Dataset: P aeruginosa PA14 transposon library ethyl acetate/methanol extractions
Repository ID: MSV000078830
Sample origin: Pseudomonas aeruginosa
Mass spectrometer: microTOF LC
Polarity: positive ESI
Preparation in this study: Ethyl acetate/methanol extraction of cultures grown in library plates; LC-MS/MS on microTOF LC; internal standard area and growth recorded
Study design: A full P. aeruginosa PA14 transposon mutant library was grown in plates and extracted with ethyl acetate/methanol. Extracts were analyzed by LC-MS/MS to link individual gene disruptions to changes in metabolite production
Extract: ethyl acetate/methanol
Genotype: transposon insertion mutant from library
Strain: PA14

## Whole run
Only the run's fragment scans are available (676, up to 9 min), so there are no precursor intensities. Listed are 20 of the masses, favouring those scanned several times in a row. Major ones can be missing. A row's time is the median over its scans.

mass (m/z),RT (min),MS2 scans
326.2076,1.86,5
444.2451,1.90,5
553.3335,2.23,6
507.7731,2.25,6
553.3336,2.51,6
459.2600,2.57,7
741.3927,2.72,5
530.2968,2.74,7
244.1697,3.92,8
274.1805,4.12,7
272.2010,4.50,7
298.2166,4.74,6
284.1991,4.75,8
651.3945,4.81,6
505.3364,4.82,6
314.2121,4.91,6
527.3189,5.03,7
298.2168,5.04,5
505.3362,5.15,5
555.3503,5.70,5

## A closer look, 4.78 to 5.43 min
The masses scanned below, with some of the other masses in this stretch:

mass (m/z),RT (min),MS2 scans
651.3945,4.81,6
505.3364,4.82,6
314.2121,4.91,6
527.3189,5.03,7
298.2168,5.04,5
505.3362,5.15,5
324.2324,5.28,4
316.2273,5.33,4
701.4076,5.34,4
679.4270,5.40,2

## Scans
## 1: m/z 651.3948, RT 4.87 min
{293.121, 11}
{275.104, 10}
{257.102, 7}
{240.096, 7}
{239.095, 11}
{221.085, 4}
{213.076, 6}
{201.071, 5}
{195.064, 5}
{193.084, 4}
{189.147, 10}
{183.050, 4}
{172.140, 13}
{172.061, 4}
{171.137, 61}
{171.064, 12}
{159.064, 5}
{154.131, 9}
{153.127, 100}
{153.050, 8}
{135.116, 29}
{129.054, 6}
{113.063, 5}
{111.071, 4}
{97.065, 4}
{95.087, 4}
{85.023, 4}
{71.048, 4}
C32H59O13+; most likely C32H58O13 as [M+H]+. No structure assigned. Confidence 0.96.
Peaks:
- 293.121 = C12H21O8+
- 275.104 = C19H15O2+
- 257.102 = C12H17O6+
- 213.076 = C10H13O5+
- 201.071 = C16H9+
- 195.064 = C10H11O4+
- 189.147 = C10H21O3+
- 183.050 = C5H11O7+
- 171.137 = C10H19O2+
- 171.064 = C8H11O4+
- 159.064 = C7H11O4+
- 153.127 = C10H17O+
- 135.116 = C10H15+
- 129.054 = C6H9O3+
- 97.065 = C6H9O+
Ranked candidates for C32H58O13 [M+H]+:
- Rha-Rha-C10-C10, CCCCCCCC(CC(=O)O)OC(=O)CC(CCCCCCC)OC1OC(C)C(O)C(O)C1OC1OC(C)C(O)C(O)C1O: 49%
- CCCCCCCC(CC(=O)O)OC(=O)CC(CCCCCCC)OC1OC(C)C(O)C(OC2OC(C)C(O)C(O)C2O)C1O: 10%
- other: 41%

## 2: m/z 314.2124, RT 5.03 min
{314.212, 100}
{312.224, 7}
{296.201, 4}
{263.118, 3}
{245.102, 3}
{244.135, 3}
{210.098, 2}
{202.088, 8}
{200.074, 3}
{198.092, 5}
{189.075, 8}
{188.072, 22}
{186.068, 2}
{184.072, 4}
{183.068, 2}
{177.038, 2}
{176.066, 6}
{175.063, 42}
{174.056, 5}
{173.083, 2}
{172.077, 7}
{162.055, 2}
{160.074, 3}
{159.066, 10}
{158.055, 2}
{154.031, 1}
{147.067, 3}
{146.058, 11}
C20H28NO2+; most likely C20H27NO2 as [M+H]+. No structure assigned. Confidence 0.94.
Peaks:
- 314.212 = precursor
- 296.201 = C20H26NO+ loss of H2O
- 244.135 = C15H18NO2+ loss of C5H10
- 202.088 = C12H12NO2+
- 198.092 = C13H12NO+
- 188.072 = C11H10NO2+
- 174.056 = C10H8NO2+
- 172.077 = C11H10NO+
- 162.055 = C9H8NO2+
- 160.074 = C10H10NO+
Ranked candidates for C20H27NO2 [M+H]+:
- 1-hydroxy-2-[(Z)-undec-4-enyl]quinolin-4-one, CCCCCCC=CCCCc1cc(=O)c2ccccc2n1O: 22%
- CCCCCCC=CCCCc1[nH]c2ccccc2c(=O)c1O (in silico): 3%
- other: 75%

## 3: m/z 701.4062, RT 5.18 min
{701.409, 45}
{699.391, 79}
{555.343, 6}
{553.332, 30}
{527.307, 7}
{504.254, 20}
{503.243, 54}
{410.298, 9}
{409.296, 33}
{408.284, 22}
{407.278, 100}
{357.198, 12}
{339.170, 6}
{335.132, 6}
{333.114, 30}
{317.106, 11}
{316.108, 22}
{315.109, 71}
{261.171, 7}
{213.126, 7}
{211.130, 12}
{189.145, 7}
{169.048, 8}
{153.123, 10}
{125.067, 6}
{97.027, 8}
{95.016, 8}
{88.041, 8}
C34H62NaO13+; most likely C34H62O13 as [M+Na]+. No structure assigned. Confidence 0.95. Class: Fatty Acyls.
Peaks:
- 701.409 = precursor
- 555.343 = C26H51O12+
- 553.332 = C28H50NaO9+
- 527.307 = C24H47O12+
- 317.106 = C10H21O11+
- 261.171 = C13H25O5+
- 211.130 = C10H20NaO3+
- 153.123 = C8H18NaO+
Ranked candidates for C34H62O13 [M+Na]+:
- CCCCCCCCCC(CC(=O)O)OC(=O)CC(CCCCCCC)OC1OC(C)C(O)C(O)C1OC1OC(C)C(O)C(O)C1O: 24%
- CCCCCCCCCC(CC(=O)O)OC(=O)CC(CCCCCCC)OC1OC(C)C(O)C(O)C1(O)C1OC(C)C(O)C(O)C1O: 4%
- CCCCCCCCCC(CC(=O)O)OC(=O)CC(CCCCCCC)OC1OC(C)C(O)C(OC2OC(C)C(O)C(O)C2O)C1O: 4%
- CCCCCCCCC(CC(=O)O)OC(=O)CC(CCCCCCCC)OC1OC(C)C(O)C(O)C1OC1OC(C)C(O)C(O)C1O: 4%
- CCCCCCCCCC(CC(=O)OC(CCCCCCC)CC(=O)O)OC1OC(C)C(O)C(O)C1OC1OC(C)C(O)C(O)C1O: 3%
- other: 61%

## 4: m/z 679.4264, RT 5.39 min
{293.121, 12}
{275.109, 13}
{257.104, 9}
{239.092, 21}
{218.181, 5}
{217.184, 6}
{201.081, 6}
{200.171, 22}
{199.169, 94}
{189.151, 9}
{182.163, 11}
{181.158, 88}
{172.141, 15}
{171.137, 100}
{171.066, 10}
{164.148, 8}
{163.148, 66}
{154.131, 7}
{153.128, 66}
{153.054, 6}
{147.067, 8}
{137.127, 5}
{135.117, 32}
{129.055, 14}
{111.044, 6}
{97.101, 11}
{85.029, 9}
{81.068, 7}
This mass peaks at the same time as that of scan 3, and together they fit one molecule, C34H62O13, as [M+Na]+ there and [M+H]+ here. [M+H]+ of C34H62O13; a weak lead is CCCCCCCCCC(CC(=O)OC(CCCCCCC)CC(=O)O)OC1OC(C)C(O)C(O)C1OC1OC(C)C(O)C(O)C1O or something close to it. Confidence 0.52. Class: Fatty Acyls.
Peaks:
- 293.121 = C12H21O8+
- 257.104 = C12H17O6+
- 239.092 = C12H15O5+
- 199.169 = C12H23O2+
- 181.158 = C12H21O+
- 171.137 = C10H19O2+
- 171.066 = C8H11O4+
- 163.148 = C12H19+
- 153.128 = C10H17O+
- 153.054 = C8H9O3+
- 147.067 = C6H11O4+
- 135.117 = C10H15+
- 129.055 = C6H9O3+
- 111.044 = C6H7O2+
- 97.101 = C7H13+
- 85.029 = C4H5O2+
Ranked candidates for C34H62O13 [M+H]+:
- CCCCCCCCCC(CC(=O)OC(CCCCCCC)CC(=O)O)OC1OC(C)C(O)C(O)C1OC1OC(C)C(O)C(O)C1O: 18%
- CCCCCCCCCC(CC(=O)O)OC(=O)CC(CCCCCCC)OC1OC(C)C(O)C(O)C1OC1OC(C)C(O)C(O)C1O: 14%
- other: 68%

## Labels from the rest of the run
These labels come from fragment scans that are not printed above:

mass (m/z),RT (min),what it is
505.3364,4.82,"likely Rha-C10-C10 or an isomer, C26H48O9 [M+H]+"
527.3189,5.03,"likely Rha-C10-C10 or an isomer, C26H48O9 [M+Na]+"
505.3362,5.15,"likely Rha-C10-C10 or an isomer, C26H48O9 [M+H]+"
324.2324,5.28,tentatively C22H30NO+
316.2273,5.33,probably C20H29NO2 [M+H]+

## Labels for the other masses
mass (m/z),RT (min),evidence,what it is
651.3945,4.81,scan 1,probably C32H58O13 [M+H]+
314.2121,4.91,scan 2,probably C20H27NO2 [M+H]+
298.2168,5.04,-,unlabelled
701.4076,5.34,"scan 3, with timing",probably [M+Na]+ of the molecule that gives 679.4270 (C34H62O13)
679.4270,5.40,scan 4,"tentatively CCCCCCCCCC(CC(=O)OC(CCCCCCC)CC(=O)O)OC1OC(C)C(O)C(O)C1OC1OC(C)C(O)C(O)C1O or an isomer, C34H62O13 [M+H]+"

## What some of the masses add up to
- At 5.40 min, 2 masses probably come from one molecule, tentatively CCCCCCCCCC(CC(=O)OC(CCCCCCC)CC(=O)O)OC1OC(C)C(O)C(O)C1OC1OC(C)C(O)C(O)C1O or an isomer (C34H62O13): 679.4270 [M+H]+ and 701.4076 [M+Na]+.